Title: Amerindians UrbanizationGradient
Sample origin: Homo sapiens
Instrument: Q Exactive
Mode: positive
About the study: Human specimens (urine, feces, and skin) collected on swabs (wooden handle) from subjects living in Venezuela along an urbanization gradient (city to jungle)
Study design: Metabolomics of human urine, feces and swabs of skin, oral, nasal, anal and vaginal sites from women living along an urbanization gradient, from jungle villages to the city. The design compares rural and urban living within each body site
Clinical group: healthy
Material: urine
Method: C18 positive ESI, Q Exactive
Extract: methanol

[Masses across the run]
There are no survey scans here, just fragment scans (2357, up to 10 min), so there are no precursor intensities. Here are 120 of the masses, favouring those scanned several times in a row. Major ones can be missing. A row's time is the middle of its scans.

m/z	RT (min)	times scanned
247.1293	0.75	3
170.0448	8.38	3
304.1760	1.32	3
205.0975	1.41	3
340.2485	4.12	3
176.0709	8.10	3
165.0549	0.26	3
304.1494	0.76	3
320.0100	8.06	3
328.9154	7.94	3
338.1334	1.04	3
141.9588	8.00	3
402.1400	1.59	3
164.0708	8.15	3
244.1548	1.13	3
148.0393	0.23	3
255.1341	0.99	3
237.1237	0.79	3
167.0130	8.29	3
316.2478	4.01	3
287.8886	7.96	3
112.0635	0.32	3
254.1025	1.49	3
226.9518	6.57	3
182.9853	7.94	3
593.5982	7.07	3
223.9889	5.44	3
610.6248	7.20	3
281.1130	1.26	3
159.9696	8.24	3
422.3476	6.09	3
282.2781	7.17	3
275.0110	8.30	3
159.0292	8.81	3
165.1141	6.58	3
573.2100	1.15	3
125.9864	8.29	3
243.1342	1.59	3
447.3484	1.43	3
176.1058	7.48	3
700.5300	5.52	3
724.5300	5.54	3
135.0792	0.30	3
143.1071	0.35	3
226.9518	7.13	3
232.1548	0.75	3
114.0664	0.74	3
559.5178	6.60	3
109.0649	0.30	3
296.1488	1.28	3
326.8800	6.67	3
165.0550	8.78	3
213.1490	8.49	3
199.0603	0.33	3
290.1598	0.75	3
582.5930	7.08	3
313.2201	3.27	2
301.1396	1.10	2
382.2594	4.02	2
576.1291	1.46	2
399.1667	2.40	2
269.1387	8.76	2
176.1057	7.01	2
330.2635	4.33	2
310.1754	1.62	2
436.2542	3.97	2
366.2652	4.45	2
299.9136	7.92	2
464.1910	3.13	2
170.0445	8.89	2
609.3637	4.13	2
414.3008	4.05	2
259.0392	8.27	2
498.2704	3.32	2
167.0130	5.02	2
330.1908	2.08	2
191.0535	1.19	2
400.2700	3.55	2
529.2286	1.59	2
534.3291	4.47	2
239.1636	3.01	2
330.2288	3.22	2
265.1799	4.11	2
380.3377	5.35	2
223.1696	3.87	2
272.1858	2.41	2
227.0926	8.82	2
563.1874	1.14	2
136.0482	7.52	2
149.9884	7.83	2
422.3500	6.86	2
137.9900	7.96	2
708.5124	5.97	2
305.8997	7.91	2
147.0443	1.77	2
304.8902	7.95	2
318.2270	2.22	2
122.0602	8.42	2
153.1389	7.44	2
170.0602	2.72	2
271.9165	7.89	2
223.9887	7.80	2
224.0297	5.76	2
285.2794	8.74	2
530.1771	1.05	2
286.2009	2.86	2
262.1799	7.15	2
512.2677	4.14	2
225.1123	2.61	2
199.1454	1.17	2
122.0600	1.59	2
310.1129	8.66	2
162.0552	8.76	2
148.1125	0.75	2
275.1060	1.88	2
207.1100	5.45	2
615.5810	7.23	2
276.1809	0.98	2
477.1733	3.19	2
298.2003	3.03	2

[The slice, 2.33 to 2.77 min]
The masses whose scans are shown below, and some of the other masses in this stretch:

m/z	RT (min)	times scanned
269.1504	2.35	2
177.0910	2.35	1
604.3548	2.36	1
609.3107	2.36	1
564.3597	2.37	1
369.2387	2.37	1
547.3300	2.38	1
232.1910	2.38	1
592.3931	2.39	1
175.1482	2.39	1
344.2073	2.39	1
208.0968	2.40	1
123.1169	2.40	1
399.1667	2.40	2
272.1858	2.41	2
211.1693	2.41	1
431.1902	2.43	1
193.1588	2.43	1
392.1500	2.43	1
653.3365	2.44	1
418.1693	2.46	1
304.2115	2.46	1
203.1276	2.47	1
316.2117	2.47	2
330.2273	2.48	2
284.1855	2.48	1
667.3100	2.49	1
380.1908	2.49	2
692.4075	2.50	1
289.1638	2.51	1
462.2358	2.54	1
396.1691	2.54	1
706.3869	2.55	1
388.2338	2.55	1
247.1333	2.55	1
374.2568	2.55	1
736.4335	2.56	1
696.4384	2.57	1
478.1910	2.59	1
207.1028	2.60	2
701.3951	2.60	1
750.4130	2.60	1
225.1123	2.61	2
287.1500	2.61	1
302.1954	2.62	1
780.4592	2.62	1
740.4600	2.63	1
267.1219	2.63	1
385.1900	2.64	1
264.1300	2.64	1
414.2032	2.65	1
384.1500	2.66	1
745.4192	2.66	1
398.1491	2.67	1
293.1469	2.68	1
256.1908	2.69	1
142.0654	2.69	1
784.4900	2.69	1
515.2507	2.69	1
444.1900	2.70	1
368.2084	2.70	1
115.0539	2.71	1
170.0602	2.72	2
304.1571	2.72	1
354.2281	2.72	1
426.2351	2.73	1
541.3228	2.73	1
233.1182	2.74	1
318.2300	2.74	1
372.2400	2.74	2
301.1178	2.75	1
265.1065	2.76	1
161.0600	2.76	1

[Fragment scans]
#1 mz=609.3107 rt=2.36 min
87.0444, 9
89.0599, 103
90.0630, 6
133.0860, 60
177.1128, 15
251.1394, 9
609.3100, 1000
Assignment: Likely formula C26H50O14 ([M+Na]+, ion C26H50NaO14+). This ion alone may not settle the call. Estimated probability 0.80.
Peak formulas, by exact mass:
- 609.3100 = C26H50NaO14+ precursor
- 177.1128 = C8H17O4+
- 133.0860 = C6H13O3+
- 89.0599 = C4H9O2+
- 87.0444 = C4H7O2+

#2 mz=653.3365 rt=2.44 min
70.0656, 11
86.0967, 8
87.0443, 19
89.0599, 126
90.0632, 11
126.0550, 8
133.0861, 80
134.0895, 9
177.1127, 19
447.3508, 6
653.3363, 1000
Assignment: Tentative composition C28H54NaO15+. This ion alone may not settle the call. Estimated probability 0.75.
Peak formulas, by exact mass:
- 653.3363 = C28H54NaO15+ precursor
- 177.1127 = C8H17O4+
- 133.0861 = C6H13O3+
- 89.0599 = C4H9O2+
- 87.0443 = C4H7O2+

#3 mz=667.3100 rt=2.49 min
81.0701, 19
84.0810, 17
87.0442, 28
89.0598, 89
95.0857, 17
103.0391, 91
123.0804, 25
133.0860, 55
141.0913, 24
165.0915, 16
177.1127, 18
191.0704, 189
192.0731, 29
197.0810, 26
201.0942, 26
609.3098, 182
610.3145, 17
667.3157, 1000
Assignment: Low-mass fragments fit 141.0913 C8H13O2+, 133.0860 C6H13O3+, 103.0391 C4H7O3+, 95.0857 C7H11+, 89.0598 C4H9O2+, 87.0442 C4H7O2+, 84.0810 C5H10N+, 81.0701 C6H9+. Often a marker: 133.0860 (polyethylene glycol unit), 89.0598 (polyethylene glycol unit); isomers are possible.

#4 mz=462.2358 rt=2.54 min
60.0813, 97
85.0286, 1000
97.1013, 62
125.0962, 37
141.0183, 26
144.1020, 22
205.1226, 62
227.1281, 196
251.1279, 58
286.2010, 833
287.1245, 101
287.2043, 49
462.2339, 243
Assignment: Likely formula C21H35NO10 ([M+H]+, ion C21H36NO10+). Estimated probability 0.86. Class: Fatty Acyls.
Peak formulas, by exact mass:
- 462.2339 = C21H36NO10+ precursor
- 286.2010 = C15H28NO4+ loss of C6H8O6
- 251.1279 = C14H19O4+
- 227.1281 = C12H19O4+
- 205.1226 = C13H17O2+
- 97.1013 = C7H13+
- 85.0286 = C4H5O2+
- 60.0813 = C3H10N+

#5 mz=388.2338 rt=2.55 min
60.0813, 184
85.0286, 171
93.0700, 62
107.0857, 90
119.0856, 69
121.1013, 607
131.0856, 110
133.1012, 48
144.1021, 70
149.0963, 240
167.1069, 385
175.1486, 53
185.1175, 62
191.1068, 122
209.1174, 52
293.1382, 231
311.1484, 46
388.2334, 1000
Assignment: Tentatively the lipid CAR 12:2;O3 (C19H33NO7, [M+H]+). Estimated probability 0.58.
Peak formulas, by exact mass:
- 388.2334 = C19H34NO7+ precursor
- 311.1484 = C16H23O6+
- 293.1382 = C16H21O5+
- 209.1174 = C12H17O3+ loss of C7H17NO4
- 191.1068 = C12H15O2+
- 185.1175 = C10H17O3+
- 175.1486 = C13H19+
- 167.1069 = C10H15O2+
- 149.0963 = C10H13O+
- 144.1021 = C7H14NO2+
- 133.1012 = C10H13+
- 131.0856 = C10H11+
- 121.1013 = C9H13+
- 119.0856 = C9H11+
- 107.0857 = C8H11+
- 93.0700 = C7H9+
- 85.0286 = C4H5O2+
- 60.0813 = C3H10N+

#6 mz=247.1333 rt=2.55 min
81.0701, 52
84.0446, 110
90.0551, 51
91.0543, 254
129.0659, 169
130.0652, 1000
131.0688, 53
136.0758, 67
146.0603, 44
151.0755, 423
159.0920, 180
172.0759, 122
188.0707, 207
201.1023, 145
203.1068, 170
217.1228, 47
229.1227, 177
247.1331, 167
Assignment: Tentative composition C15H19O3+. Some main peaks are unassigned, so the spectrum may be mixed.

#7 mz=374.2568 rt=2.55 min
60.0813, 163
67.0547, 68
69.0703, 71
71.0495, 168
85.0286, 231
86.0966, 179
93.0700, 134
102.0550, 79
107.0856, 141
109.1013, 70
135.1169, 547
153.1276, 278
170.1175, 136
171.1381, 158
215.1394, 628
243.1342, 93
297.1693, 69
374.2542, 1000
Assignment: Low-mass fragments fit 153.1276 C10H17O+, 135.1169 C10H15+, 109.1013 C8H13+, 107.0856 C8H11+, 102.0550 C4H8NO2+, 93.0700 C7H9+, 86.0966 C5H12N+, 85.0286 C4H5O2+, 71.0495 C4H7O+, 69.0703 C5H9+, 67.0547 C5H7+, 60.0813 C3H10N+. Often a marker: 86.0966 (leucine or isoleucine immonium), 85.0286 (the acylcarnitine marker); isomers are possible. Ranked ion formulas (unconfirmed): C18H37N3O3P+ 0.09.

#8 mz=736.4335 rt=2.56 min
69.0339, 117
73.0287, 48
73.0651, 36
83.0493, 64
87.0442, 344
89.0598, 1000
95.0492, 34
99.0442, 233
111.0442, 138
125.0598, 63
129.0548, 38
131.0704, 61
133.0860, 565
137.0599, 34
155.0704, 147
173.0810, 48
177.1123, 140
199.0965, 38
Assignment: Likely formula C32H62O17 ([M+NH4]+, ion C32H66NO17+). Estimated probability 0.88.
Peak formulas, by exact mass:
- 177.1123 = C8H17O4+
- 173.0810 = C8H13O4+
- 155.0704 = C8H11O3+
- 133.0860 = C6H13O3+
- 131.0704 = C6H11O3+
- 125.0598 = C7H9O2+
- 111.0442 = C6H7O2+
- 99.0442 = C5H7O2+
- 89.0598 = C4H9O2+
- 87.0442 = C4H7O2+
- 83.0493 = C5H7O+
- 73.0287 = C3H5O2+
- 69.0339 = C4H5O+
Candidates for C32H62O17 [M+NH4]+, with the chance of each:
- 0.12 OCCOCCOCCOCCOCCOCCOCCOC1COC2C(OCCOCCOCCOCCOCCOCCO)COC12 (in silico)
- 0.88 none of these

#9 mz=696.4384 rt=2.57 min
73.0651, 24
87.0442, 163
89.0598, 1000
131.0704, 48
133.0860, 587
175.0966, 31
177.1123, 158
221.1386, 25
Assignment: [M+NH4]+ of C30H62O16, probably HO-PEG15-OH, OCCOCCOCCOCCOCCOCCOCCOCCOCCOCCOCCOCCOCCOCCOCCO. Estimated probability 0.89.
Peak formulas, by exact mass:
- 177.1123 = C8H17O4+ (piece *CCOCCOCCOCCO)
- 133.0860 = C6H13O3+ (piece *CCOCCOCCO)
- 131.0704 = C6H11O3+
- 89.0598 = C4H9O2+ (piece *CCOCCO)
- 87.0442 = C4H7O2+
Candidates for C30H62O16 [M+NH4]+, with the chance of each:
- 0.89 HO-PEG15-OH, OCCOCCOCCOCCOCCOCCOCCOCCOCCOCCOCCOCCOCCOCCOCCO
- 0.11 none of these

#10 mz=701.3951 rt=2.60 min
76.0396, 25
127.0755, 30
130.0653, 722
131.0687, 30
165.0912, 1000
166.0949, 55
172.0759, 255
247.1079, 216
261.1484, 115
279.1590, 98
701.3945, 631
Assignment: Comes out with scan 9, and the two masses fit one molecule, C30H62O16, as [M+NH4]+ there and [M+Na]+ here. So this ion is probably C30H62NaO16+.

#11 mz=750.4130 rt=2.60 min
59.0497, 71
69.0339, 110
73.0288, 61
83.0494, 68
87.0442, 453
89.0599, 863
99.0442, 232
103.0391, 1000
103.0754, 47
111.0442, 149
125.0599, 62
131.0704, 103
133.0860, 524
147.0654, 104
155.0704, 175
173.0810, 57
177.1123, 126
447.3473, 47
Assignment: Likely formula C32H60O18 ([M+NH4]+, ion C32H64NO18+). Estimated probability 0.78.
Peak formulas, by exact mass:
- 177.1123 = C8H17O4+
- 173.0810 = C8H13O4+
- 155.0704 = C8H11O3+
- 147.0654 = C6H11O4+
- 133.0860 = C6H13O3+
- 131.0704 = C6H11O3+
- 125.0599 = C7H9O2+
- 111.0442 = C6H7O2+
- 103.0754 = C5H11O2+
- 103.0391 = C4H7O3+
- 99.0442 = C5H7O2+
- 89.0599 = C4H9O2+
- 87.0442 = C4H7O2+
- 83.0494 = C5H7O+
- 73.0288 = C3H5O2+
- 69.0339 = C4H5O+
- 59.0497 = C3H7O+

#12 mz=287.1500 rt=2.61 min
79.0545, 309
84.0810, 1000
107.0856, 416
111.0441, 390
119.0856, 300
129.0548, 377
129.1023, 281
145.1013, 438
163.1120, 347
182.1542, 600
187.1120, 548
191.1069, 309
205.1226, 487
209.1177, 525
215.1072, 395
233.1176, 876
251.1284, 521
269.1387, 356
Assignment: Mass differences fit H2O to 269.1387, 2 H2O to 251.1284, 3 H2O to 233.1176, C6H12O6 to 107.0856. Low-mass fragments fit 163.1120 C11H15O+, 129.0548 C6H9O3+, 119.0856 C9H11+, 111.0441 C6H7O2+, 107.0856 C8H11+, 84.0810 C5H10N+, 79.0545 C6H7+. Often a marker: 84.0810 (lysine or pipecolate immonium); isomers are possible.

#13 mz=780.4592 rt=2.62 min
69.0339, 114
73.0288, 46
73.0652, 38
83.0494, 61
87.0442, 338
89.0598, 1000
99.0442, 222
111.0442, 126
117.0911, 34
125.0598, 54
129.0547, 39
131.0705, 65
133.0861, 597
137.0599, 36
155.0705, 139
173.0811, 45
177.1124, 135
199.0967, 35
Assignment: Low-mass fragments fit 155.0705 C8H11O3+, 133.0861 C6H13O3+, 131.0705 C6H11O3+, 125.0598 C7H9O2+, 111.0442 C6H7O2+, 99.0442 C5H7O2+, 89.0598 C4H9O2+, 87.0442 C4H7O2+, 83.0494 C5H7O+, 69.0339 C4H5O+. Often a marker: 133.0861 (polyethylene glycol unit), 89.0598 (polyethylene glycol unit); isomers are possible.

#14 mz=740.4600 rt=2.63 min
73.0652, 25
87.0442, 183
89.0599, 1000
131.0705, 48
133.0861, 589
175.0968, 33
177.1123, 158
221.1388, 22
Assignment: [M+NH4]+ of C32H66O17, probably HO-PEG16-OH, OCCOCCOCCOCCOCCOCCOCCOCCOCCOCCOCCOCCOCCOCCOCCOCCO. Estimated probability 0.84.
Peak formulas, by exact mass:
- 177.1123 = C8H17O4+ (piece *CCOCCOCCOCCO)
- 133.0861 = C6H13O3+ (piece *CCOCCOCCO)
- 131.0705 = C6H11O3+
- 89.0599 = C4H9O2+ (piece *CCOCCO)
- 87.0442 = C4H7O2+
Candidates for C32H66O17 [M+NH4]+, with the chance of each:
- 0.84 HO-PEG16-OH, OCCOCCOCCOCCOCCOCCOCCOCCOCCOCCOCCOCCOCCOCCOCCOCCO
- 0.16 none of these

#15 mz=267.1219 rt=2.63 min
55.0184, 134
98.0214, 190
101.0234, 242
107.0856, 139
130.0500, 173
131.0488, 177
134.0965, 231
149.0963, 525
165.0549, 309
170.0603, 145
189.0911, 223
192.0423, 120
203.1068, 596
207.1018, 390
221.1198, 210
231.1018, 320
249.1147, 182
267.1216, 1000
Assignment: Tentative composition C12H20NaO5+. This ion alone may not settle the call. Estimated probability 0.81.
Peak formulas, by exact mass:
- 267.1216 = C12H20NaO5+ precursor
- 207.1018 = C12H15O3+
- 189.0911 = C12H13O2+
- 165.0549 = C9H9O3+
- 149.0963 = C10H13O+
- 131.0488 = C9H7O+
- 107.0856 = C8H11+ loss of C4H9NaO5
- 101.0234 = C4H5O3+ loss of C8H15NaO2
- 55.0184 = C3H3O+

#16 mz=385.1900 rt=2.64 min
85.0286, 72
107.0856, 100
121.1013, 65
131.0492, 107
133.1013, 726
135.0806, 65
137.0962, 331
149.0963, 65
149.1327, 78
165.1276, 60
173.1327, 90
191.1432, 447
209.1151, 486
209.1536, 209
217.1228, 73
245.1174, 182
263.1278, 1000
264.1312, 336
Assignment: Low-mass fragments fit 173.1327 C13H17+, 165.1276 C11H17O+, 149.1327 C11H17+, 149.0963 C10H13O+, 137.0962 C9H13O+, 135.0806 C9H11O+, 133.1013 C10H13+, 121.1013 C9H13+, 107.0856 C8H11+, 85.0286 C4H5O2+.

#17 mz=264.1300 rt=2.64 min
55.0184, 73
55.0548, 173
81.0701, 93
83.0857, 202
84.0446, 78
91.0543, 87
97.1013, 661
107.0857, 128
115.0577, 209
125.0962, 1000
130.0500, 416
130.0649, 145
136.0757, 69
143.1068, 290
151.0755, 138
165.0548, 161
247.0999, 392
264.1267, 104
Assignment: Low-mass fragments fit 143.1068 C8H15O2+, 125.0962 C8H13O+, 107.0857 C8H11+, 91.0543 C7H7+, 55.0548 C4H7+, 55.0184 C3H3O+.

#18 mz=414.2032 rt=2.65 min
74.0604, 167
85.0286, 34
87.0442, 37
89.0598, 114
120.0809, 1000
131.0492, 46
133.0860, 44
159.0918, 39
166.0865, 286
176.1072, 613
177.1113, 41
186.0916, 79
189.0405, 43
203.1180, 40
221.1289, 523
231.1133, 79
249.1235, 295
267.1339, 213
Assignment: Likely Phe-Thr-Phe, CC(O)C(NC(=O)C(N)Cc1ccccc1)C(=O)NC(Cc1ccccc1)C(=O)O or a close isomer (C22H27N3O5, [M+H]+). Estimated probability 0.74. Class: Polypeptides.
Peak formulas, by exact mass:
- 267.1339 = C13H19N2O4+ loss of C9H9NO
- 249.1235 = C13H17N2O3+ loss of C9H11NO2
- 231.1133 = C13H15N2O2+ loss of C9H13NO3
- 221.1289 = C12H17N2O2+ loss of C10H11NO3
- 203.1180 = C12H15N2O+
- 186.0916 = C12H12NO+
- 176.1072 = C11H14NO+
- 166.0865 = C9H12NO2+
- 131.0492 = C9H7O+
- 120.0809 = C8H10N+
- 74.0604 = C3H8NO+

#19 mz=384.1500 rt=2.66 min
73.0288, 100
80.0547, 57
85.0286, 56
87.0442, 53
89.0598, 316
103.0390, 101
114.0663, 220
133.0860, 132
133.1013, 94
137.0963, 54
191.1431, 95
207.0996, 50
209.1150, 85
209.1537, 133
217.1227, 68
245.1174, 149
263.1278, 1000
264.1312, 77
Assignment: Low-mass fragments fit 137.0963 C9H13O+, 133.1013 C10H13+, 133.0860 C6H13O3+, 114.0663 C4H8N3O+, 103.0390 C4H7O3+, 89.0598 C4H9O2+, 87.0442 C4H7O2+, 85.0286 C4H5O2+, 73.0288 C3H5O2+. Often a marker: 89.0598 (polyethylene glycol unit); isomers are possible.

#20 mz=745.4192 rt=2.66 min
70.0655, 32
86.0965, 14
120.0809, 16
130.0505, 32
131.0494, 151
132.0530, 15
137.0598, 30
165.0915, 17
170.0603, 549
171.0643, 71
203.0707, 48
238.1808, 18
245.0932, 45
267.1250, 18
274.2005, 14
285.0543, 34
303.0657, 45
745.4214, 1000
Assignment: Tentative composition C32H66NaO17+. This ion alone may not settle the call.

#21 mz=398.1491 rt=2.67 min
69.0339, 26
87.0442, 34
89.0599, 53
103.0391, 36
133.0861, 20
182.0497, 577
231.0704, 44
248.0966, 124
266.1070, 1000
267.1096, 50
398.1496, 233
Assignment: [M+H]+ of C16H23N5O5S; best candidate, uncertain: 2-Methylthioribosyl-trans-zeatin, CSc1nc(NCC=C(C)CO)c2ncn(C3OC(CO)C(O)C3O)c2n1. Estimated probability 0.70.
Peak formulas, by exact mass:
- 398.1496 = C16H24N5O5S+ precursor
- 266.1070 = C11H16N5OS+ loss of C5H8O4
- 231.0704 = C11H11N4S+ loss of C5H13NO5
- 182.0497 = C6H8N5S+
- 89.0599 = C4H9O2+
Candidates for C16H23N5O5S [M+H]+, with the chance of each:
- 0.70 2-Methylthioribosyl-trans-zeatin, CSc1nc(NCC=C(C)CO)c2ncn(C3OC(CO)C(O)C3O)c2n1
- 0.30 none of these

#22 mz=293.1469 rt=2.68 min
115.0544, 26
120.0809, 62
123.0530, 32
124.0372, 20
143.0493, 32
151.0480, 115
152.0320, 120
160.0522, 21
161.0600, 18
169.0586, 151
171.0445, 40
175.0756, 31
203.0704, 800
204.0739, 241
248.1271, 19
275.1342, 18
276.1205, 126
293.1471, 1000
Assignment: Probably FA 8:1 amide of glutamine, C13H22N2O4, as [M+Na]+. Estimated probability 0.79.
Peak formulas, by exact mass:
- 293.1471 = C13H22N2NaO4+ precursor
- 276.1205 = C13H19NNaO4+ loss of NH3
- 169.0586 = C5H10N2NaO3+ loss of C8H12O
- 152.0320 = C5H7NNaO3+ loss of C8H15NO
- 151.0480 = C5H8N2NaO2+ loss of C8H14O2
- 123.0530 = C4H8N2NaO+ loss of C9H14O3
- 120.0809 = C8H10N+ loss of C5H12NNaO4

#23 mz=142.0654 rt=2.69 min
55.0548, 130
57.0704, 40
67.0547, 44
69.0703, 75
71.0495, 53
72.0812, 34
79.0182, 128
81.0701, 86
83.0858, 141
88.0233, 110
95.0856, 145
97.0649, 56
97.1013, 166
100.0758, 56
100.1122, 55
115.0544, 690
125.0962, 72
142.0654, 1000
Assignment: Ion formula C10H8N+; adduct and structure open. May be an in-source fragment.

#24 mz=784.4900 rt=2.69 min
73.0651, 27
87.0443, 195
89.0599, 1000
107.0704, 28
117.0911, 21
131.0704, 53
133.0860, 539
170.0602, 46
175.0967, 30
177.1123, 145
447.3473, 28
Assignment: [M+NH4]+ of C34H70O18, probably HO-PEG17-OH, OCCOCCOCCOCCOCCOCCOCCOCCOCCOCCOCCOCCOCCOCCOCCOCCOCCO. Estimated probability 0.87. Class: Organooxygen compounds.
Peak formulas, by exact mass:
- 177.1123 = C8H17O4+ (piece *CCOCCOCCOCCO)
- 170.0602 = C11H8NO+
- 133.0860 = C6H13O3+ (piece *CCOCCOCCO)
- 131.0704 = C6H11O3+
- 89.0599 = C4H9O2+ (piece *CCOCCO)
- 87.0443 = C4H7O2+
Candidates for C34H70O18 [M+NH4]+, with the chance of each:
- 0.87 HO-PEG17-OH, OCCOCCOCCOCCOCCOCCOCCOCCOCCOCCOCCOCCOCCOCCOCCOCCOCCO
- 0.13 none of these

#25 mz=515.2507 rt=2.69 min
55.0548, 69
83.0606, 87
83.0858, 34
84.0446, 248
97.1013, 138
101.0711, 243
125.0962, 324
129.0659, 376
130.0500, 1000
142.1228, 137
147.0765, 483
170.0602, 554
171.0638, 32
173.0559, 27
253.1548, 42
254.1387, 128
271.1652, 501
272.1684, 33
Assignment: Tentative composition C26H35N4O7+. Estimated probability 0.81. Class: Carboxylic acids and derivatives.
Peak formulas, by exact mass:
- 271.1652 = C13H23N2O4+
- 254.1387 = C13H20NO4+
- 253.1548 = C13H21N2O3+
- 170.0602 = C11H8NO+
- 147.0765 = C5H11N2O3+
- 142.1228 = C8H16NO+
- 130.0500 = C5H8NO3+
- 129.0659 = C5H9N2O2+
- 125.0962 = C8H13O+
- 101.0711 = C4H9N2O+
- 97.1013 = C7H13+
- 84.0446 = C4H6NO+
- 83.0606 = C4H7N2+
- 55.0548 = C4H7+

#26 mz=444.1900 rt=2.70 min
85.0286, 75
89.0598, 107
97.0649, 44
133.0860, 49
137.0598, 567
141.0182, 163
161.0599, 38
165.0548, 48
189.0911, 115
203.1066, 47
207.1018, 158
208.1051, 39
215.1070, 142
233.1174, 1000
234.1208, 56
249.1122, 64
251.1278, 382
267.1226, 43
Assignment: Low-mass fragments fit 89.0598 C4H9O2+, 85.0286 C4H5O2+. Ranked ion formulas (unconfirmed): C19H31N3O7P+ 0.14.

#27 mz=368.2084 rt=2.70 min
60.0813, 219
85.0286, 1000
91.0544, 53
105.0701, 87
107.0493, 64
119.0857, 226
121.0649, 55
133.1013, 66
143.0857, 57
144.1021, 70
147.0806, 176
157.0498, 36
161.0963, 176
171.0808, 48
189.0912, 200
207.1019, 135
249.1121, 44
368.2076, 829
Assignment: Likely formula C19H29NO6 ([M+H]+, ion C19H30NO6+). Estimated probability 0.72.
Peak formulas, by exact mass:
- 368.2076 = C19H30NO6+ precursor
- 249.1121 = C14H17O4+ loss of C5H13NO2
- 207.1019 = C12H15O3+ loss of C7H15NO3
- 189.0912 = C12H13O2+ loss of C7H17NO4
- 171.0808 = C12H11O+
- 161.0963 = C11H13O+
- 147.0806 = C10H11O+
- 144.1021 = C7H14NO2+
- 143.0857 = C11H11+
- 133.1013 = C10H13+
- 121.0649 = C8H9O+
- 119.0857 = C9H11+
- 107.0493 = C7H7O+
- 105.0701 = C8H9+
- 91.0544 = C7H7+
- 85.0286 = C4H5O2+
- 60.0813 = C3H10N+

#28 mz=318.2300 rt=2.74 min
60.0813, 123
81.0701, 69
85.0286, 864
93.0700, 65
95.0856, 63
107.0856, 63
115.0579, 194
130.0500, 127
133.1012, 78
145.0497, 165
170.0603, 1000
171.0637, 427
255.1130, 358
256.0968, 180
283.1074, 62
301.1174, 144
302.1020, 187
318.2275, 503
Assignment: Low-mass fragments fit 107.0856 C8H11+, 95.0856 C7H11+, 93.0700 C7H9+, 85.0286 C4H5O2+, 81.0701 C6H9+, 60.0813 C3H10N+. Often a marker: 85.0286 (the acylcarnitine marker); isomers are possible.

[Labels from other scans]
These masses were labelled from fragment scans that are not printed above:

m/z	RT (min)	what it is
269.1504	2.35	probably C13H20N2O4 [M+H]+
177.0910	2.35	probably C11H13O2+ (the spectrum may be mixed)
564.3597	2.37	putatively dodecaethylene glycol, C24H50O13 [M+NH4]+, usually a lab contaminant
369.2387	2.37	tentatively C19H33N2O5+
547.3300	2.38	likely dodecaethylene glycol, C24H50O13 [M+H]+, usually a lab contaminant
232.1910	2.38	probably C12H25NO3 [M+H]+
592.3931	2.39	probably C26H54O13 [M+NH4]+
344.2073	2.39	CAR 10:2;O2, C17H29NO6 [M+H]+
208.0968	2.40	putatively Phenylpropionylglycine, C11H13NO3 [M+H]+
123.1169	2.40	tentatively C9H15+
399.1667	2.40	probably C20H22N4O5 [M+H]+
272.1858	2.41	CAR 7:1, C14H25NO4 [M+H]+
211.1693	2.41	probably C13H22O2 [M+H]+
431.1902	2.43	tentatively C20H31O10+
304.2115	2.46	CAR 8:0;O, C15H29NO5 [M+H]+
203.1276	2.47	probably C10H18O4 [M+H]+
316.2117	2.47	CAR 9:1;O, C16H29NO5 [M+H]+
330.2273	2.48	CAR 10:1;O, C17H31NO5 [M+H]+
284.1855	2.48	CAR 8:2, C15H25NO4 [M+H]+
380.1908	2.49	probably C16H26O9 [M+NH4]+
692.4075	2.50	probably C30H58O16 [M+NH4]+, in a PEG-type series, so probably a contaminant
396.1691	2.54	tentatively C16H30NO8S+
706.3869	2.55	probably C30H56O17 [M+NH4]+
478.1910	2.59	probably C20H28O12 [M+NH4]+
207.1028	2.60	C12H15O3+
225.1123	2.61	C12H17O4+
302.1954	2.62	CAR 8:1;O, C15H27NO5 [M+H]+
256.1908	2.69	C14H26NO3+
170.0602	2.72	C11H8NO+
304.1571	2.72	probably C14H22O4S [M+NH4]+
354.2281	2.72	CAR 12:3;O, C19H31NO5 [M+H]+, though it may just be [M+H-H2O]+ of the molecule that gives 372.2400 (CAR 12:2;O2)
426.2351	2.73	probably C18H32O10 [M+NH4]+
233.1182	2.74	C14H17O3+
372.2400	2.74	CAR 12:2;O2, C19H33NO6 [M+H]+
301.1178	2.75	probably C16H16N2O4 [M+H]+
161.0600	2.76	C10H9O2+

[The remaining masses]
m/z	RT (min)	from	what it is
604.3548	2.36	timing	probably [M+NH4]+ of the molecule that gives 609.3107 (C26H50O14)
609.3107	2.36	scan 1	probably C26H50O14 [M+Na]+
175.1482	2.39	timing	probably [M+H-2H2O]+ of the molecule that gives 211.1693 (C13H22O2)
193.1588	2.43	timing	probably [M+H-H2O]+ of the molecule that gives 211.1693 (C13H22O2)
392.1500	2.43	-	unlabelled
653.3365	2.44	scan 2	tentatively C28H54NaO15+
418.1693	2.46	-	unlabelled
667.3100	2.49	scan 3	unlabelled
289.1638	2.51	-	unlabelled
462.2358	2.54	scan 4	probably C21H35NO10 [M+H]+
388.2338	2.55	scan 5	tentatively CAR 12:2;O3, C19H33NO7 [M+H]+
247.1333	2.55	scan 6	tentatively C15H19O3+ (the spectrum may be mixed)
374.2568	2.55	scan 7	unlabelled
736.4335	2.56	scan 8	probably C32H62O17 [M+NH4]+, in a PEG-type series, so probably a contaminant
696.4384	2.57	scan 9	likely HO-PEG15-OH, C30H62O16 [M+NH4]+, usually a lab contaminant
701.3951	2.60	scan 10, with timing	probably [M+Na]+ of the molecule that gives 696.4384 (likely HO-PEG15-OH), usually a lab contaminant
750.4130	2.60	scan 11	probably C32H60O18 [M+NH4]+
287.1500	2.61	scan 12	unlabelled
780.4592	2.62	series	probably a PEG-type polymer or detergent, one of a series with steps of C2H4O
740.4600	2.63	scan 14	likely HO-PEG16-OH, C32H66O17 [M+NH4]+, usually a lab contaminant
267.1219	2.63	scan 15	tentatively C12H20NaO5+
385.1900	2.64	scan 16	unlabelled
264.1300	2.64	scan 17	unlabelled
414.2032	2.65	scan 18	likely Phe-Thr-Phe or an isomer, C22H27N3O5 [M+H]+
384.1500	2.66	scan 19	unlabelled
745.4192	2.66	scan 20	tentatively C32H66NaO17+
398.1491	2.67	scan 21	tentatively 2-Methylthioribosyl-trans-zeatin, C16H23N5O5S [M+H]+
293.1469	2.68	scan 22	likely FA 8:1 amide of glutamine, C13H22N2O4 [M+Na]+
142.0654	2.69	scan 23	probably C10H8N+
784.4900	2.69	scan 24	likely HO-PEG17-OH, C34H70O18 [M+NH4]+, usually a lab contaminant
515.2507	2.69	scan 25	tentatively C26H35N4O7+
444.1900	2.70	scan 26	unlabelled
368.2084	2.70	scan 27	probably C19H29NO6 [M+H]+
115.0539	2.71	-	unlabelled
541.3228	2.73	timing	probably [2M+H]+ of the molecule that gives 293.1469 (likely FA 8:1 amide of glutamine)
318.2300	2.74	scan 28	unlabelled
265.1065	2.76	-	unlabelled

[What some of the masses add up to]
- At 2.36 min, 2 masses probably come from one molecule, C26H50O14: 609.3107 [M+Na]+ and 604.3548 [M+NH4]+.
- At 2.41 min, 3 masses probably come from one molecule, C13H22O2: 211.1693 [M+H]+, 193.1588 [M+H-H2O]+ and 175.1482 [M+H-2H2O]+.
- At 2.57 min, 2 masses probably come from one molecule, likely HO-PEG15-OH (C30H62O16), usually a lab contaminant: 696.4384 [M+NH4]+ and 701.3951 [M+Na]+.
- At 2.68 min, 2 masses probably come from one molecule, likely FA 8:1 amide of glutamine (C13H22N2O4): 293.1469 [M+Na]+ and 541.3228 [2M+H]+.